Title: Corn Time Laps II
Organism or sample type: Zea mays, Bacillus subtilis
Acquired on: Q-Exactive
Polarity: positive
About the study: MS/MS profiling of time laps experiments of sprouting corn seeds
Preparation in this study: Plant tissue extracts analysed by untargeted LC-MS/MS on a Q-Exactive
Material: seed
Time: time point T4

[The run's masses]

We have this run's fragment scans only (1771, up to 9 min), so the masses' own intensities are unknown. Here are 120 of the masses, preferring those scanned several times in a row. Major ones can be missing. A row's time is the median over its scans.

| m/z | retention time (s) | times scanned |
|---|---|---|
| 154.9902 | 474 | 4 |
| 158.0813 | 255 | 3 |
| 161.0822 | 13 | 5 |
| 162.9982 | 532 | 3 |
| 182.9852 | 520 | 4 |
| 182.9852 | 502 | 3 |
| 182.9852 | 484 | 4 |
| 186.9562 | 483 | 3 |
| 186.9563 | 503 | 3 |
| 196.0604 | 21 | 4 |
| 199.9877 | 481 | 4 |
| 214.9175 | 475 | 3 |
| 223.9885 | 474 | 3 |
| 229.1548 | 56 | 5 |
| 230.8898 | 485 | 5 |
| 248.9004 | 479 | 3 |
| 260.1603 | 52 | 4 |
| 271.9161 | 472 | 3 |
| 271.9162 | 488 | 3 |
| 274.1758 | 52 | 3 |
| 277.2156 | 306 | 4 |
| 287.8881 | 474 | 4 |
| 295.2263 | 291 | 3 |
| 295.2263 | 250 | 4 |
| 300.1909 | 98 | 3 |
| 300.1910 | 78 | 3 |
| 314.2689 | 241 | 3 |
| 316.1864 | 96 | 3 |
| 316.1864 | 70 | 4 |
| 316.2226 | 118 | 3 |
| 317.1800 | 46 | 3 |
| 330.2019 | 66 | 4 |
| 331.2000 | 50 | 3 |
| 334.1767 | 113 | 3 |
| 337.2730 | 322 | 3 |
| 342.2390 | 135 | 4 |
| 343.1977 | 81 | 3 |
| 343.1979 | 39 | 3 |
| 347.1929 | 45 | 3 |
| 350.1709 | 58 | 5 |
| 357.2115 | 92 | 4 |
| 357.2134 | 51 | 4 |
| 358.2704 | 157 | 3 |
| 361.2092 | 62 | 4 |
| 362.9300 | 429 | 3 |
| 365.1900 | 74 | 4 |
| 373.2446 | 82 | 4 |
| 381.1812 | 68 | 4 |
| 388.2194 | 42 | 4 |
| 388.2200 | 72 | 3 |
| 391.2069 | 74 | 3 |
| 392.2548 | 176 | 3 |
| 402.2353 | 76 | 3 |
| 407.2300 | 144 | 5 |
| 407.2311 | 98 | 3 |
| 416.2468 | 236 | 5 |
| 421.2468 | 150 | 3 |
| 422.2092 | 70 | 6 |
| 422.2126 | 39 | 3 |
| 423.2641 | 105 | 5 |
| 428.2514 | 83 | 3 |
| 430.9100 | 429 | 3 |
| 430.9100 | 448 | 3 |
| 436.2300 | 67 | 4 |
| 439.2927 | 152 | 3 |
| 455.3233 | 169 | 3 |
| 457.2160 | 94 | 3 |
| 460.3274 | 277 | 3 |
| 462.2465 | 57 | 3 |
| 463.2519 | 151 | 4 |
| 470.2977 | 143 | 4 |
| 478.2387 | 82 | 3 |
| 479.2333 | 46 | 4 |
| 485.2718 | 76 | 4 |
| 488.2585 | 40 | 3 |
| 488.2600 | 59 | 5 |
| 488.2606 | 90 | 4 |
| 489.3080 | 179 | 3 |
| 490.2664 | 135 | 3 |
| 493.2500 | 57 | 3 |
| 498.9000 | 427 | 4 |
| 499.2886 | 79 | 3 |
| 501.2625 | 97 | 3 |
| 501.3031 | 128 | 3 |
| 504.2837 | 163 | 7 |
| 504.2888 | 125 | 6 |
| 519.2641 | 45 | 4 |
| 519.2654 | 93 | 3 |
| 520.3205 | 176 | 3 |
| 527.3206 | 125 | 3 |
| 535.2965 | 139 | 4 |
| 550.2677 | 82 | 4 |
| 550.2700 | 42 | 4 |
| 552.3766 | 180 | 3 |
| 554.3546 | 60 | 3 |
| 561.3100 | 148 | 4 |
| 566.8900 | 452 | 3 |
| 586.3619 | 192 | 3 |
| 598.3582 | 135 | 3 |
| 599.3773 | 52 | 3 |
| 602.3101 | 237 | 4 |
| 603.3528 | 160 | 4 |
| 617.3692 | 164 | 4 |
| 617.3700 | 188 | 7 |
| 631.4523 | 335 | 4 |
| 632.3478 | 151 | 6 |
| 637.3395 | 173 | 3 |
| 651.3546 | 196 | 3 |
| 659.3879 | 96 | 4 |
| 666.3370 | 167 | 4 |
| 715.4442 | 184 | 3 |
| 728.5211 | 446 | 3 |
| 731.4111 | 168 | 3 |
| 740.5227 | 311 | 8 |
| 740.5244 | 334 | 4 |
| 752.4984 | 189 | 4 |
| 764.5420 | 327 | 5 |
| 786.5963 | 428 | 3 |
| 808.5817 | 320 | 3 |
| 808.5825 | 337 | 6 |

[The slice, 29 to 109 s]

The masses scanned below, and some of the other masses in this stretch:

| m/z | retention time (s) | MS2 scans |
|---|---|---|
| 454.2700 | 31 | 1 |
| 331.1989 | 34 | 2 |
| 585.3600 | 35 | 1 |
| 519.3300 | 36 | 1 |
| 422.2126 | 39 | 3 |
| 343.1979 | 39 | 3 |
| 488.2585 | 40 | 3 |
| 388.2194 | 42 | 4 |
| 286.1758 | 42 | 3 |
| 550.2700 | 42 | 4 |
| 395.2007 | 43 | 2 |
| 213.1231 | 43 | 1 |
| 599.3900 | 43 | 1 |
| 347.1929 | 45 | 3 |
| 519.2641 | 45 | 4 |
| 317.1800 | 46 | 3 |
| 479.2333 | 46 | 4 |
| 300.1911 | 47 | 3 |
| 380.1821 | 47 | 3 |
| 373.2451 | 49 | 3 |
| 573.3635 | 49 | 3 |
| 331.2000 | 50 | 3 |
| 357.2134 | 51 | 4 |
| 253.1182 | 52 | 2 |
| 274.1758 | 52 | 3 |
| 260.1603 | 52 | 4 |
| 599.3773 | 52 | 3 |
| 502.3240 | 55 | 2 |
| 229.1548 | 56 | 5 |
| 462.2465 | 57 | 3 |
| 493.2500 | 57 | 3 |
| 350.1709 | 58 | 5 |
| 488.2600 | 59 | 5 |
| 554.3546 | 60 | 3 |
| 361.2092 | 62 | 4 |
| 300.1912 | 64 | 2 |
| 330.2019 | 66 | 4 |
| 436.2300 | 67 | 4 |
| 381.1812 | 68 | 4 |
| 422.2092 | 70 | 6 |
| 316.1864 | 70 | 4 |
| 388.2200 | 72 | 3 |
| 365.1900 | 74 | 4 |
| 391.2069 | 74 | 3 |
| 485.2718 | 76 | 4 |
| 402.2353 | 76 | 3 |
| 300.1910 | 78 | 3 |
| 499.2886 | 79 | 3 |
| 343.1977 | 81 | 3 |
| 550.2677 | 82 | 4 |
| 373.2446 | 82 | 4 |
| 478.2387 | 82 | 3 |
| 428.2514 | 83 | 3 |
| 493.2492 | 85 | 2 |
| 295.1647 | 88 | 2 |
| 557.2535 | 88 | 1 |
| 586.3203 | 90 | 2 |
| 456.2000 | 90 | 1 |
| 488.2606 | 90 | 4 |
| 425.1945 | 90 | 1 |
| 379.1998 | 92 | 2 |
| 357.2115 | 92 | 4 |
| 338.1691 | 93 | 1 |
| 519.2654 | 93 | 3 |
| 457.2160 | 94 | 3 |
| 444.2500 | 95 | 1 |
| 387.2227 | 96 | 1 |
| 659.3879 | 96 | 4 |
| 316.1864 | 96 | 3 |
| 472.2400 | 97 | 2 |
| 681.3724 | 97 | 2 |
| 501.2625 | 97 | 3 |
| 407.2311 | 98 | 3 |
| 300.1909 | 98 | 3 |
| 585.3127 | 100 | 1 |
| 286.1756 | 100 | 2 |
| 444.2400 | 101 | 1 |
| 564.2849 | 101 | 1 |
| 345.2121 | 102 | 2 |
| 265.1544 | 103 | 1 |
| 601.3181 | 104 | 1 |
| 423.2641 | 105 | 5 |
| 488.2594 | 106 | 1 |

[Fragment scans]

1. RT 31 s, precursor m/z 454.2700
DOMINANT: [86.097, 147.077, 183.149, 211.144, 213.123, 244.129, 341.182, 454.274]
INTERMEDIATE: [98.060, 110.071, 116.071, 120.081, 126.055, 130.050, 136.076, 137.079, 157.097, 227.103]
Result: Fragments with one fitting formula: 157.097 C7H13N2O2+, 147.077 C5H11N2O3+, 130.050 C5H8NO3+, 120.081 C8H10N+, 116.071 C5H10NO2+, 86.097 C5H12N+. Formula: undetermined. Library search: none.

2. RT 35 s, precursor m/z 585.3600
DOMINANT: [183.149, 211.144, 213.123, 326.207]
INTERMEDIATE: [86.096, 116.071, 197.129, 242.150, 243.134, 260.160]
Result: Best ion formula, uncertain: C27H49N6O8+. (p = 0.82).
Peak formulas, by exact mass: m/z 86.096 C5H12N+; m/z 116.071 C5H10NO2+; m/z 183.149 C10H19N2O+; m/z 197.129 C10H17N2O2+; m/z 211.144 C11H19N2O2+; m/z 213.123 C10H17N2O3+; m/z 242.150 C11H20N3O3+; m/z 243.134 C11H19N2O4+; m/z 260.160 C11H22N3O4+; m/z 326.207 C16H28N3O4+

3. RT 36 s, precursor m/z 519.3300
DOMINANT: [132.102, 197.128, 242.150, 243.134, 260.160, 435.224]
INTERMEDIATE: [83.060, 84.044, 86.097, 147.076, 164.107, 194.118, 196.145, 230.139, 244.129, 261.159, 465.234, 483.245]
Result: Fragments with one fitting formula: 147.076 C5H11N2O3+, 86.097 C5H12N+, 84.044 C4H6NO+, 83.060 C4H7N2+. Formula: undetermined. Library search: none.

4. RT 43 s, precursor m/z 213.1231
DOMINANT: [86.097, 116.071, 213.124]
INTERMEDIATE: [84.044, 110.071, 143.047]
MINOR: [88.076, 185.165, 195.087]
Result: Best ion formula, uncertain: C10H17N2O3+. (p = 0.72). Class: Carboxylic acids and derivatives.
Peak formulas, by exact mass: m/z 84.044 C4H6NO+; m/z 86.097 C5H12N+; m/z 88.076 C4H10NO+; m/z 116.071 C5H10NO2+ loss of C5H7NO; m/z 213.124 C10H17N2O3+ precursor
Candidates for C10H16N2O3 [M+H]+, with the chance of each: Pro-Pro, O=C(O)C1CCCN1C(=O)C1CCCN1 29%; other 71%

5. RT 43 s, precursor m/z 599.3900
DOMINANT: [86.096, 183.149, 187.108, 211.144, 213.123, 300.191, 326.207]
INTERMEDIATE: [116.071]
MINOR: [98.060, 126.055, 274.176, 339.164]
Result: Fragments with one fitting formula: 116.071 C5H10NO2+, 86.096 C5H12N+. Formula: undetermined. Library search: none.

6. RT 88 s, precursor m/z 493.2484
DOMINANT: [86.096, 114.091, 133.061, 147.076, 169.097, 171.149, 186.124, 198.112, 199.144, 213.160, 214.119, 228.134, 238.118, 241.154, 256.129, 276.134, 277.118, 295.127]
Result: Best ion formula, uncertain: C20H37N4O10+. A better scan would help confirm this. (p = 0.58).
Peak formulas, by exact mass: m/z 86.096 C5H12N+; m/z 114.091 C6H12NO+; m/z 133.061 C4H9N2O3+; m/z 147.076 C5H11N2O3+; m/z 169.097 C8H13N2O2+; m/z 171.149 C9H19N2O+; m/z 186.124 C8H16N3O2+; m/z 198.112 C10H16NO3+; m/z 199.144 C10H19N2O2+; m/z 213.160 C11H21N2O2+; m/z 214.119 C9H16N3O3+; m/z 228.134 C10H18N3O3+; m/z 238.118 C11H16N3O3+; m/z 241.154 C12H21N2O3+; m/z 256.129 C11H18N3O4+

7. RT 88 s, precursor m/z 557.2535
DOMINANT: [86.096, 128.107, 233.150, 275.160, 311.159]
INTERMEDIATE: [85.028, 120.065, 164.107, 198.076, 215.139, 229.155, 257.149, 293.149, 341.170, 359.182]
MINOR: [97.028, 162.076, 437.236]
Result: Losses from the precursor: C12H20O10 to 233.150. Fragments with one fitting formula: 120.065 C4H10NO3+, 86.096 C5H12N+, 85.028 C4H5O2+. Tentative formulas, best first: C26H41N2O9S+, score 0.15. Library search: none.

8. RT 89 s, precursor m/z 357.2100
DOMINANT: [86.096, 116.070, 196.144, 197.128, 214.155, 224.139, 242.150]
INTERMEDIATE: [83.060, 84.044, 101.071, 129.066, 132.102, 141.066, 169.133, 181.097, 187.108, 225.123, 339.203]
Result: Ion C16H29N4O5+, likely [M+H]+ of C16H28N4O5; structure open. (p = 0.73).
Peak formulas, by exact mass: m/z 83.060 C4H7N2+; m/z 84.044 C4H6NO+; m/z 86.096 C5H12N+; m/z 101.071 C4H9N2O+; m/z 116.070 C5H10NO2+; m/z 129.066 C5H9N2O2+; m/z 132.102 C6H14NO2+; m/z 141.066 C6H9N2O2+; m/z 169.133 C9H17N2O+; m/z 181.097 C9H13N2O2+; m/z 187.108 C8H15N2O3+; m/z 196.144 C10H18N3O+; m/z 197.128 C10H17N2O2+; m/z 214.155 C10H20N3O2+; m/z 224.139 C11H18N3O2+; m/z 225.123 C11H17N2O3+; m/z 242.150 C11H20N3O3+; m/z 339.203 C16H27N4O4+ loss of H2O

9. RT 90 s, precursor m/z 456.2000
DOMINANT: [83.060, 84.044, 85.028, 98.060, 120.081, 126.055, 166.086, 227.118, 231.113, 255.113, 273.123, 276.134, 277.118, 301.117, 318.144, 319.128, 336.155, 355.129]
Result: Fragments with one fitting formula: 120.081 C8H10N+, 85.028 C4H5O2+, 84.044 C4H6NO+, 83.060 C4H7N2+. Tentative formulas, best first: C17H34N3O9S+, score 0.10. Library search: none.

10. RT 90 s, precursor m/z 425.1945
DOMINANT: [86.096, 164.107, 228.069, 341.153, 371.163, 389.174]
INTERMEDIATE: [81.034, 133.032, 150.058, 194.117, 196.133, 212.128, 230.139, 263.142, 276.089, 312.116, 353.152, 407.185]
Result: Best ion formula, uncertain: C17H33N2O8S+. (p = 0.57).
Peak formulas, by exact mass: m/z 81.034 C5H5O+; m/z 86.096 C5H12N+; m/z 133.032 C5H9O2S+; m/z 150.058 C5H12NO2S+; m/z 164.107 C10H14NO+; m/z 194.117 C11H16NO2+; m/z 196.133 C11H18NO2+; m/z 212.128 C11H18NO3+; m/z 228.069 C10H14NO3S+; m/z 230.139 C11H20NO4+; m/z 263.142 C11H23N2O3S+; m/z 276.089 C11H18NO5S+; m/z 341.153 C16H25N2O4S+; m/z 353.152 C17H25N2O4S+; m/z 371.163 C17H27N2O5S+ loss of 3 H2O; m/z 389.174 C17H29N2O6S+ loss of 2 H2O; m/z 407.185 C17H31N2O7S+ loss of H2O

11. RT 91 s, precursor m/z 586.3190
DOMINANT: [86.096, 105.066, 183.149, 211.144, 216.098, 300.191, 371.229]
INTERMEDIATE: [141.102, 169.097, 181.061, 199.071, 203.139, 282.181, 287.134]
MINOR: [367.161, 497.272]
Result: Ion C25H44N7O9+, likely [M+H]+ of C25H43N7O9; structure open. (p = 0.77).
Peak formulas, by exact mass: m/z 86.096 C5H12N+; m/z 105.066 C3H9N2O2+; m/z 141.102 C7H13N2O+; m/z 169.097 C8H13N2O2+; m/z 181.061 C8H9N2O3+; m/z 183.149 C10H19N2O+; m/z 199.071 C8H11N2O4+; m/z 203.139 C9H19N2O3+; m/z 211.144 C11H19N2O2+; m/z 216.098 C8H14N3O4+; m/z 282.181 C14H24N3O3+; m/z 300.191 C14H26N3O4+; m/z 367.161 C16H23N4O6+; m/z 497.272 C22H37N6O7+ loss of C3H7NO2

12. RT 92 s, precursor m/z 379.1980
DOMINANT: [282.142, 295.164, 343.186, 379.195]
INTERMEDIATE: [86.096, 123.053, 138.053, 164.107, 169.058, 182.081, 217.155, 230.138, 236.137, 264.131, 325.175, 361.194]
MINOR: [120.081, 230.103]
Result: Best ion formula, uncertain: C16H28N4NaO5+. (p = 0.69).
Peak formulas, by exact mass: m/z 86.096 C5H12N+; m/z 120.081 C8H10N+; m/z 123.053 C4H8N2NaO+; m/z 138.053 C5H9NNaO2+; m/z 164.107 C10H14NO+; m/z 169.058 C5H10N2NaO3+; m/z 182.081 C9H12NO3+; m/z 217.155 C10H21N2O3+; m/z 230.103 C10H16NO5+; m/z 230.138 C11H20NO4+; m/z 236.137 C10H19N3NaO2+; m/z 264.131 C11H19N3NaO3+; m/z 282.142 C11H21N3NaO4+ loss of C5H7NO; m/z 379.195 C16H28N4NaO5+ precursor

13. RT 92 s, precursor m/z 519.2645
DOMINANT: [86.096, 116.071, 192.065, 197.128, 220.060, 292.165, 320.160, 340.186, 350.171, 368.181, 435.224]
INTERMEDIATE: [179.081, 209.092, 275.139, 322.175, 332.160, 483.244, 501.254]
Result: Best ion formula, uncertain: C22H39N4O10+. (p = 0.52).
Peak formulas, by exact mass: m/z 86.096 C5H12N+; m/z 116.071 C5H10NO2+; m/z 179.081 C9H11N2O2+; m/z 192.065 C10H10NO3+; m/z 197.128 C10H17N2O2+; m/z 209.092 C10H13N2O3+; m/z 220.060 C11H10NO4+; m/z 275.139 C15H19N2O3+; m/z 292.165 C15H22N3O3+; m/z 320.160 C18H24O5+•; m/z 322.175 C16H24N3O4+; m/z 332.160 C19H24O5+•; m/z 340.186 C16H26N3O5+; m/z 350.171 C19H26O6+•; m/z 368.181 C17H26N3O6+; m/z 483.244 C22H35N4O8+ loss of 2 H2O; m/z 501.254 C22H37N4O9+ loss of H2O
Candidates for C22H38N4O10 [M+H]+, with the chance of each: CC(C)CC(NC(=O)C(CCC(N)=O)NCC(=O)C(O)C(O)C(O)CO)C(=O)N1CCCC1C(=O)O (in silico) 12%; other 88%

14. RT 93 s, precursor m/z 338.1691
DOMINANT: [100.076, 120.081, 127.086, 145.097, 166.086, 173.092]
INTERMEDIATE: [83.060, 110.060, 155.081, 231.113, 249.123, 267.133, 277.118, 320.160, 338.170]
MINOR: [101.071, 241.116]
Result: Tentatively Thr-Ala-Phe, CC(NC(=O)C(N)C(C)O)C(=O)NC(Cc1ccccc1)C(=O)O or a related isomer (C16H23N3O5, [M+H]+). (p = 0.51).
Peak formulas, by exact mass: m/z 83.060 C4H7N2+; m/z 100.076 C5H10NO+; m/z 101.071 C4H9N2O+; m/z 110.060 C6H8NO+; m/z 120.081 C8H10N+; m/z 127.086 C6H11N2O+; m/z 145.097 C6H13N2O2+; m/z 155.081 C7H11N2O2+; m/z 166.086 C9H12NO2+; m/z 173.092 C7H13N2O3+; m/z 231.113 C13H15N2O2+; m/z 249.123 C13H17N2O3+ loss of C3H7NO2; m/z 267.133 C13H19N2O4+ loss of C3H5NO; m/z 277.118 C14H17N2O4+ loss of C2H7NO; m/z 320.160 C16H22N3O4+ loss of H2O; m/z 338.170 C16H24N3O5+ precursor
Candidates for C16H23N3O5 [M+H]+, with the chance of each: Thr-Ala-Phe, CC(NC(=O)C(N)C(C)O)C(=O)NC(Cc1ccccc1)C(=O)O 27%; Ala-Thr-Phe, CC(N)C(=O)NC(C(=O)NC(Cc1ccccc1)C(=O)O)C(C)O 5%; other 68%

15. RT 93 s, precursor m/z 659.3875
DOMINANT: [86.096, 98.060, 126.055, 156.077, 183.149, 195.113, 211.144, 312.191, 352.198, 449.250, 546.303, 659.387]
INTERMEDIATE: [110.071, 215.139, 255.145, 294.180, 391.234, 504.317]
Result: Ion C32H51N8O7+, likely [M+H]+ of C32H50N8O7; structure open. (p = 0.85).
Peak formulas, by exact mass: m/z 86.096 C5H12N+; m/z 98.060 C5H8NO+; m/z 110.071 C5H8N3+; m/z 126.055 C6H8NO2+; m/z 156.077 C6H10N3O2+; m/z 183.149 C10H19N2O+; m/z 195.113 C10H15N2O2+; m/z 211.144 C11H19N2O2+; m/z 215.139 C10H19N2O3+; m/z 294.180 C15H24N3O3+; m/z 312.191 C15H26N3O4+; m/z 352.198 C16H26N5O4+; m/z 449.250 C21H33N6O5+; m/z 504.317 C26H42N5O5+; m/z 546.303 C26H40N7O6+; m/z 659.387 C32H51N8O7+ precursor
Candidates for C32H50N8O7 [M+H]+, with the chance of each: CC(C)CC(N)C(=O)N1CCCC1C(=O)N1CCCC1C(=O)N1CCCC1C(=O)NC(C(=O)NC(Cc1cnc[nH]1)C(=O)O)C(C)C (in silico) 8%; CCC(C)C(N)C(=O)N1CCCC1C(=O)N1CCCC1C(=O)N1CCCC1C(=O)NC(C(=O)NC(Cc1cnc[nH]1)C(=O)O)C(C)C (in silico) 4%; other 88%

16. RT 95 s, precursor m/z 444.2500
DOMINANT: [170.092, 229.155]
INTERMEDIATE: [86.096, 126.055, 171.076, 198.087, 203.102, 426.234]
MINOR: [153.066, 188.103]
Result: Fragments with one fitting formula: 171.076 C7H11N2O3+, 86.096 C5H12N+. Formula: undetermined. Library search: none.

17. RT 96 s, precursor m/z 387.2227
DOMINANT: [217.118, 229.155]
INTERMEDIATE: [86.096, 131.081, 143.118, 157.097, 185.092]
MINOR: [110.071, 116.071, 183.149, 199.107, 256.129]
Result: Ion C17H31N4O6+, likely [M+H]+ of C17H30N4O6; structure open. (p = 0.81).
Peak formulas, by exact mass: m/z 86.096 C5H12N+; m/z 110.071 C5H8N3+; m/z 116.071 C5H10NO2+; m/z 131.081 C5H11N2O2+; m/z 143.118 C7H15N2O+; m/z 157.097 C7H13N2O2+; m/z 183.149 C10H19N2O+; m/z 185.092 C8H13N2O3+; m/z 199.107 C9H15N2O3+; m/z 217.118 C9H17N2O4+; m/z 229.155 C11H21N2O3+; m/z 256.129 C11H18N3O4+

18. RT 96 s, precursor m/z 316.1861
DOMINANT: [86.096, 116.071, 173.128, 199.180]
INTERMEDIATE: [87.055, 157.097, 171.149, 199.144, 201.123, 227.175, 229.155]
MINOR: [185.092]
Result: Ion C14H26N3O5+, likely [M+H]+ of C14H25N3O5; structure open. (p = 0.97). Class: Carboxylic acids and derivatives.
Peak formulas, by exact mass: m/z 86.096 C5H12N+; m/z 87.055 C3H7N2O+; m/z 116.071 C5H10NO2+; m/z 157.097 C7H13N2O2+; m/z 171.149 C9H19N2O+; m/z 173.128 C8H17N2O2+; m/z 185.092 C8H13N2O3+; m/z 199.144 C10H19N2O2+; m/z 199.180 C11H23N2O+; m/z 201.123 C9H17N2O3+; m/z 227.175 C12H23N2O2+ loss of C2H3NO3; m/z 229.155 C11H21N2O3+ loss of C3H5NO2
Candidates for C14H25N3O5 [M+H]+, with the chance of each: Ser-Ile-Pro, CCC(C)C(NC(=O)C(N)CO)C(=O)N1CCCC1C(=O)O 17%; Ser-Leu-Pro, CC(C)CC(NC(=O)C(N)CO)C(=O)N1CCCC1C(=O)O 5%; Ile-Ser-Pro, CCC(C)C(N)C(=O)NC(CO)C(=O)N1CCCC1C(=O)O 5%; other 73%

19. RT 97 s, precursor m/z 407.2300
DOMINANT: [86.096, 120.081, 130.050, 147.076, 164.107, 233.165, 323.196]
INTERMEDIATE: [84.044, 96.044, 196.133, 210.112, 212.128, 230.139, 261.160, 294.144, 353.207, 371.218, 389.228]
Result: Tentatively Phe-Leu-Gln, CC(C)CC(NC(=O)C(N)Cc1ccccc1)C(=O)NC(CCC(N)=O)C(=O)O or a related isomer (C20H30N4O5, [M+H]+). (p = 0.53). Class: Polypeptides.
Peak formulas, by exact mass: m/z 84.044 C4H6NO+; m/z 86.096 C5H12N+; m/z 96.044 C5H6NO+; m/z 120.081 C8H10N+; m/z 130.050 C5H8NO3+; m/z 147.076 C5H11N2O3+; m/z 164.107 C10H14NO+; m/z 196.133 C11H18NO2+; m/z 210.112 C11H16NO3+; m/z 212.128 C11H18NO3+; m/z 230.139 C11H20NO4+; m/z 233.165 C14H21N2O+; m/z 261.160 C15H21N2O2+; m/z 294.144 C14H20N3O4+; m/z 323.196 C17H27N2O4+ loss of C3H4N2O; m/z 353.207 C18H29N2O5+ loss of C2H2N2
Candidates for C20H30N4O5 [M+H]+, with the chance of each: Phe-Leu-Gln, CC(C)CC(NC(=O)C(N)Cc1ccccc1)C(=O)NC(CCC(N)=O)C(=O)O 11%; other 89%

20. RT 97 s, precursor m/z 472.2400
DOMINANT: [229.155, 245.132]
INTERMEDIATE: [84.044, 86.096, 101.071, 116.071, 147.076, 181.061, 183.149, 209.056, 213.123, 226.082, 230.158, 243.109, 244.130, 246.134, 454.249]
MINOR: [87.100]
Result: Fragments with one fitting formula: 147.076 C5H11N2O3+, 116.071 C5H10NO2+, 101.071 C4H9N2O+, 86.096 C5H12N+, 84.044 C4H6NO+. Formula: undetermined. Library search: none.

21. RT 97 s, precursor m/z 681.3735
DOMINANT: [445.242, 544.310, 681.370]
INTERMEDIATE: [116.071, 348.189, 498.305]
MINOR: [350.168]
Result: Comes out with scan 15, and the two masses fit one molecule, C32H50N8O7, as [M+H]+ there and [M+Na]+ here. So this ion is probably C32H50N8NaO7+.
Peak formulas, by exact mass: m/z 116.071 C5H10NO2+; m/z 681.370 C32H50N8NaO7+ precursor
Candidates for C32H50N8O7 [M+Na]+, with the chance of each: CCC(C)C(N)C(=O)N1CCCC1C(=O)N1CCCC1C(=O)N1CCCC1C(=O)NC(C(=O)NC(Cc1cnc[nH]1)C(=O)O)C(C)C (in silico) 8%; CC(C)CC(N)C(=O)N1CCCC1C(=O)N1CCCC1C(=O)N1CCCC1C(=O)NC(C(=O)NC(Cc1cnc[nH]1)C(=O)O)C(C)C (in silico) 6%; other 86%

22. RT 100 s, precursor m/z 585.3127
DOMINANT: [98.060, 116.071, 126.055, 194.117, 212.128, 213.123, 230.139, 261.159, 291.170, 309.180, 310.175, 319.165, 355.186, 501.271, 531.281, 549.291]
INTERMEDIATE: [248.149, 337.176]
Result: Ion C27H45N4O10+, likely [M+H]+ of C27H44N4O10; structure open. (p = 0.88).
Peak formulas, by exact mass: m/z 98.060 C5H8NO+; m/z 116.071 C5H10NO2+; m/z 126.055 C6H8NO2+; m/z 194.117 C11H16NO2+; m/z 212.128 C11H18NO3+; m/z 213.123 C10H17N2O3+; m/z 230.139 C11H20NO4+; m/z 248.149 C11H22NO5+; m/z 261.159 C15H21N2O2+; m/z 291.170 C16H23N2O3+; m/z 309.180 C16H25N2O4+; m/z 310.175 C15H24N3O4+; m/z 319.165 C17H23N2O4+; m/z 337.176 C17H25N2O5+; m/z 355.186 C17H27N2O6+; m/z 531.281 C27H39N4O7+ loss of 3 H2O; m/z 549.291 C27H41N4O8+ loss of 2 H2O
Candidates for C27H44N4O10 [M+H]+, with the chance of each: CC(C)CC(NCC(=O)C(O)C(O)C(O)CO)C(=O)N1CCCC1C(=O)N1CCCC1C(=O)N1CCCC1C(=O)O (in silico) 11%; CCC(C)C(NCC(=O)C(O)C(O)C(O)CO)C(=O)N1CCCC1C(=O)N1CCCC1C(=O)N1CCCC1C(=O)O (in silico) 3%; other 86%

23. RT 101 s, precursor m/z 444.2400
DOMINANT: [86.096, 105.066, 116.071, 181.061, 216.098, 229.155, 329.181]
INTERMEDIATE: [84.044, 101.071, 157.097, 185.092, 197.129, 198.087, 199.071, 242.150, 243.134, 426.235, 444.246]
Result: Fragments with one fitting formula: 116.071 C5H10NO2+, 105.066 C3H9N2O2+, 101.071 C4H9N2O+, 86.096 C5H12N+, 84.044 C4H6NO+. Formula: undetermined. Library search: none.

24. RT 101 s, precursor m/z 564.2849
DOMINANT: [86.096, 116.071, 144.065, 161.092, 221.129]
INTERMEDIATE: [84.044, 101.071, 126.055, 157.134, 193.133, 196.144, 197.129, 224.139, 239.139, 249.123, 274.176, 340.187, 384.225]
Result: Fragments with one fitting formula: 161.092 C6H13N2O3+, 157.134 C8H17N2O+, 144.065 C6H10NO3+, 116.071 C5H10NO2+, 101.071 C4H9N2O+, 86.096 C5H12N+, 84.044 C4H6NO+. Formula: undetermined. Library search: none.

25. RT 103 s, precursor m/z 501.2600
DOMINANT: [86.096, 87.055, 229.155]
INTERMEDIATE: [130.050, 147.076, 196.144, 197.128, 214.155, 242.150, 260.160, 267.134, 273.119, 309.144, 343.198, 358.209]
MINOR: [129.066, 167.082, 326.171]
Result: Fragments with one fitting formula: 147.076 C5H11N2O3+, 130.050 C5H8NO3+, 87.055 C3H7N2O+, 86.096 C5H12N+. Formula: undetermined. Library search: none.

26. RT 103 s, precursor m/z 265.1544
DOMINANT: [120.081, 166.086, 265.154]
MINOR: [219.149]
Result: Tentatively 2-(5-aminopentanoylamino)-3-phenylpropanoic acid, NCCCCC(=O)NC(Cc1ccccc1)C(=O)O or a related isomer (C14H20N2O3, [M+H]+). (p = 0.51). Class: Carboxylic acids and derivatives.
Peak formulas, by exact mass: m/z 120.081 C8H10N+; m/z 166.086 C9H12NO2+ loss of C5H9NO; m/z 219.149 C13H19N2O+ loss of CH2O2; m/z 265.154 C14H21N2O3+ precursor
Candidates for C14H20N2O3 [M+H]+, with the chance of each: 2-(5-aminopentanoylamino)-3-phenylpropanoic acid, NCCCCC(=O)NC(Cc1ccccc1)C(=O)O 24%; 2-(4-aminopentanoylamino)-3-phenylpropanoic acid, CC(N)CCC(=O)NC(Cc1ccccc1)C(=O)O 11%; 2-[(4-amino-2-methylbutanoyl)amino]-3-phenylpropanoic acid, CC(CCN)C(=O)NC(Cc1ccccc1)C(=O)O 4%; other 61%

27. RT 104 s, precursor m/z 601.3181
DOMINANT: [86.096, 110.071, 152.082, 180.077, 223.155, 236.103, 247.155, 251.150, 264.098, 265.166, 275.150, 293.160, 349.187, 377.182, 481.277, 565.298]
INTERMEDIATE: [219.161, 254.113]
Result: Best ion formula, uncertain: C26H45N6O10+. (p = 0.56).
Peak formulas, by exact mass: m/z 86.096 C5H12N+; m/z 110.071 C5H8N3+; m/z 152.082 C7H10N3O+; m/z 180.077 C8H10N3O2+; m/z 219.161 C12H19N4+; m/z 223.155 C11H19N4O+; m/z 236.103 C11H14N3O3+; m/z 254.113 C11H16N3O4+; m/z 264.098 C12H14N3O4+; m/z 565.298 C26H41N6O8+ loss of 2 H2O

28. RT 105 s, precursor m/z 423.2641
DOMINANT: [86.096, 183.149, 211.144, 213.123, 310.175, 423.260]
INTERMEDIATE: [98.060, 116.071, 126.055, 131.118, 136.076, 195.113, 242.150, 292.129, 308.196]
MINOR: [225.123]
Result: Fragments with one fitting formula: 116.071 C5H10NO2+, 86.096 C5H12N+. Tentative formulas, best first: C26H35N2O3+, score 0.23. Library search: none.

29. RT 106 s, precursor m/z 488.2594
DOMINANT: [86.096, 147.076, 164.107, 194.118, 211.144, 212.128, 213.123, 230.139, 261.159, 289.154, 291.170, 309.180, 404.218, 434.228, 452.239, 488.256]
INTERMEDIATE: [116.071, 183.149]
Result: Ion C22H38N3O9+, likely [M+H]+ of C22H37N3O9; structure open. (p = 0.84).
Peak formulas, by exact mass: m/z 86.096 C5H12N+; m/z 116.071 C5H10NO2+; m/z 147.076 C5H11N2O3+; m/z 164.107 C10H14NO+; m/z 183.149 C10H19N2O+; m/z 194.118 C11H16NO2+; m/z 211.144 C11H19N2O2+; m/z 212.128 C11H18NO3+; m/z 213.123 C10H17N2O3+; m/z 230.139 C11H20NO4+; m/z 261.159 C15H21N2O2+; m/z 291.170 C16H23N2O3+; m/z 309.180 C16H25N2O4+; m/z 404.218 C21H30N3O5+; m/z 434.228 C22H32N3O6+ loss of 3 H2O; m/z 452.239 C22H34N3O7+ loss of 2 H2O; m/z 488.256 C22H38N3O9+ precursor
Candidates for C22H37N3O9 [M+H]+, with the chance of each: CC(C)CC(NCC(=O)C(O)C(O)C(O)CO)C(=O)N1CCCC1C(=O)N1CCCC1C(=O)O (in silico) 9%; CCC(C)C(NCC(=O)C(O)C(O)C(O)CO)C(=O)N1CCCC1C(=O)N1CCCC1C(=O)O (in silico) 5%; other 86%

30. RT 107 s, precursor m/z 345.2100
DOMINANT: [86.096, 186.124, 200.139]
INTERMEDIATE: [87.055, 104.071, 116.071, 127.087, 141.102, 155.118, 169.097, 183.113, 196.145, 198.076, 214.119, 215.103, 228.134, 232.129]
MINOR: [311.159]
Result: Fragments with one fitting formula: 116.071 C5H10NO2+, 104.071 C4H10NO2+, 87.055 C3H7N2O+, 86.096 C5H12N+. Formula: undetermined. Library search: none.

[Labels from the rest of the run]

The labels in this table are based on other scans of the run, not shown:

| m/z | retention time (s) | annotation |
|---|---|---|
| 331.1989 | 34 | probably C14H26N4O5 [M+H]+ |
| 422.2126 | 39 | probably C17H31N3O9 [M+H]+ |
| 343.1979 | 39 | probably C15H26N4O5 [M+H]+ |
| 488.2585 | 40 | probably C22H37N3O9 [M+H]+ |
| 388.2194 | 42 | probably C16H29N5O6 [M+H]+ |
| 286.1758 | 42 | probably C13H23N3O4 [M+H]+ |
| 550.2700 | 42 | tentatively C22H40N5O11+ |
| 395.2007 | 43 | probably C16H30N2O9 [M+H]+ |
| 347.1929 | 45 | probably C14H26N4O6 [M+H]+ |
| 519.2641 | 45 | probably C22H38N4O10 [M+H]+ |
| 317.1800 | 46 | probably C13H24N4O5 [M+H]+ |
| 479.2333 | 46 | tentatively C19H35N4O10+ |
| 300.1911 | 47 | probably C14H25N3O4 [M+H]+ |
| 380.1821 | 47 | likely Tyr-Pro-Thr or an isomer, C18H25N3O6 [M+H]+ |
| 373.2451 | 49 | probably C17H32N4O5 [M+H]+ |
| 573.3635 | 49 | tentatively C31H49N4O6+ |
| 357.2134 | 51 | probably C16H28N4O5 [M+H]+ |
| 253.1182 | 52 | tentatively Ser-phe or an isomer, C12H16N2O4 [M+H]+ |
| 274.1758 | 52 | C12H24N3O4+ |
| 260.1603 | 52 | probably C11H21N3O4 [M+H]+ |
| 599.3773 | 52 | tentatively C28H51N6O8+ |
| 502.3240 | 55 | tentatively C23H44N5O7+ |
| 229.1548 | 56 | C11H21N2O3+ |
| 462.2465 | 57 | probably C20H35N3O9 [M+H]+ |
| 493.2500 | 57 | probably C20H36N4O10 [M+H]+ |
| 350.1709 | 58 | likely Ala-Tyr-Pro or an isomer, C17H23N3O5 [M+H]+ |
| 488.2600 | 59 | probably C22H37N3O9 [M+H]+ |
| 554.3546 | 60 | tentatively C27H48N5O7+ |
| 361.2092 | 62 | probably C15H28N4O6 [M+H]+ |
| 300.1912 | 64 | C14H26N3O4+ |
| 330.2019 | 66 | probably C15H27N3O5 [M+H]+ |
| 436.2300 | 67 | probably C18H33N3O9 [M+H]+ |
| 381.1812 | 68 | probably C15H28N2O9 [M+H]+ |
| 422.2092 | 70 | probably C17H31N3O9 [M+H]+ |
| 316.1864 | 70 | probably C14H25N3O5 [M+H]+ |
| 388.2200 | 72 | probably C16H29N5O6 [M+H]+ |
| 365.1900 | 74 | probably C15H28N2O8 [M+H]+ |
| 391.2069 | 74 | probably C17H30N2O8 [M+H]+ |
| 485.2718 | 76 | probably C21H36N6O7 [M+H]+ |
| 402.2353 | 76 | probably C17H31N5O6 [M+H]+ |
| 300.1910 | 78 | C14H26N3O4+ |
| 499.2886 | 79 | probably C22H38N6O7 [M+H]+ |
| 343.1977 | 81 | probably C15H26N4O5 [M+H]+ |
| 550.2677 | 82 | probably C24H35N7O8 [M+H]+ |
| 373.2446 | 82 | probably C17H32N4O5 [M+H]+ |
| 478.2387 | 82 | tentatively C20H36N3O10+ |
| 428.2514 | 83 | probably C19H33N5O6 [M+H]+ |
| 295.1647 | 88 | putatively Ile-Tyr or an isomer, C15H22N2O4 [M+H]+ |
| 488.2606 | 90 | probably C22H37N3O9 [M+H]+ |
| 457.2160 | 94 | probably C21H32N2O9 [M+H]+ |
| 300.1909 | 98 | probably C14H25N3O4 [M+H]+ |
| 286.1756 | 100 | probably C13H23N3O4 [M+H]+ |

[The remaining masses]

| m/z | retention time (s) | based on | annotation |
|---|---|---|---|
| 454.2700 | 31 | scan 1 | unlabelled |
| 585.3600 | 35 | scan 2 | tentatively C27H49N6O8+ |
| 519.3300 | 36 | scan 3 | unlabelled |
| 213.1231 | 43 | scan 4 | tentatively C10H17N2O3+ |
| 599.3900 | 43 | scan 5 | unlabelled |
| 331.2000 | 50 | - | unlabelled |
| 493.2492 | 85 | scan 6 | tentatively C20H37N4O10+ |
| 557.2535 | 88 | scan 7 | unlabelled |
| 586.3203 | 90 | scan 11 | probably C25H43N7O9 [M+H]+ |
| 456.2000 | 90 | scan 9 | unlabelled |
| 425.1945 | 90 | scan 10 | tentatively C17H33N2O8S+ |
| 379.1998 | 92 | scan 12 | tentatively C16H28N4NaO5+ |
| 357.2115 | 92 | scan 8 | probably C16H28N4O5 [M+H]+ |
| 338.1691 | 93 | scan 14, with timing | tentatively Thr-Ala-Phe or an isomer, C16H23N3O5 [M+H]+, though it may just be [M+Na]+ of the molecule that gives 316.1864 (C14H25N3O5) |
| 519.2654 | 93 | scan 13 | tentatively C22H39N4O10+ |
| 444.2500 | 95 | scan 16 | unlabelled |
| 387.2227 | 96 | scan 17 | probably C17H30N4O6 [M+H]+ |
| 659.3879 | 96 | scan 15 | probably C32H50N8O7 [M+H]+ |
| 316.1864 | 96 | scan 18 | probably C14H25N3O5 [M+H]+ |
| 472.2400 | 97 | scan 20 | unlabelled |
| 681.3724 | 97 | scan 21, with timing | probably [M+Na]+ of the molecule that gives 659.3879 (C32H50N8O7) |
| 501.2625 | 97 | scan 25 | unlabelled |
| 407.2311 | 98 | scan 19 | tentatively Phe-Leu-Gln or an isomer, C20H30N4O5 [M+H]+ |
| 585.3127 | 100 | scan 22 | probably C27H44N4O10 [M+H]+ |
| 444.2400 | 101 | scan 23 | unlabelled |
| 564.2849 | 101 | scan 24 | unlabelled |
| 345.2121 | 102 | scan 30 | unlabelled |
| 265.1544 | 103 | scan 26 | tentatively 2-(5-aminopentanoylamino)-3-phenylpropanoic acid or an isomer, C14H20N2O3 [M+H]+ |
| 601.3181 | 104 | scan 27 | tentatively C26H45N6O10+ |
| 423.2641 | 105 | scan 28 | unlabelled |
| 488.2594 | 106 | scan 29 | probably C22H37N3O9 [M+H]+ |

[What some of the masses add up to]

- At 96 s, 2 masses probably come from one molecule, C32H50N8O7: 659.3879 [M+H]+ and 681.3724 [M+Na]+.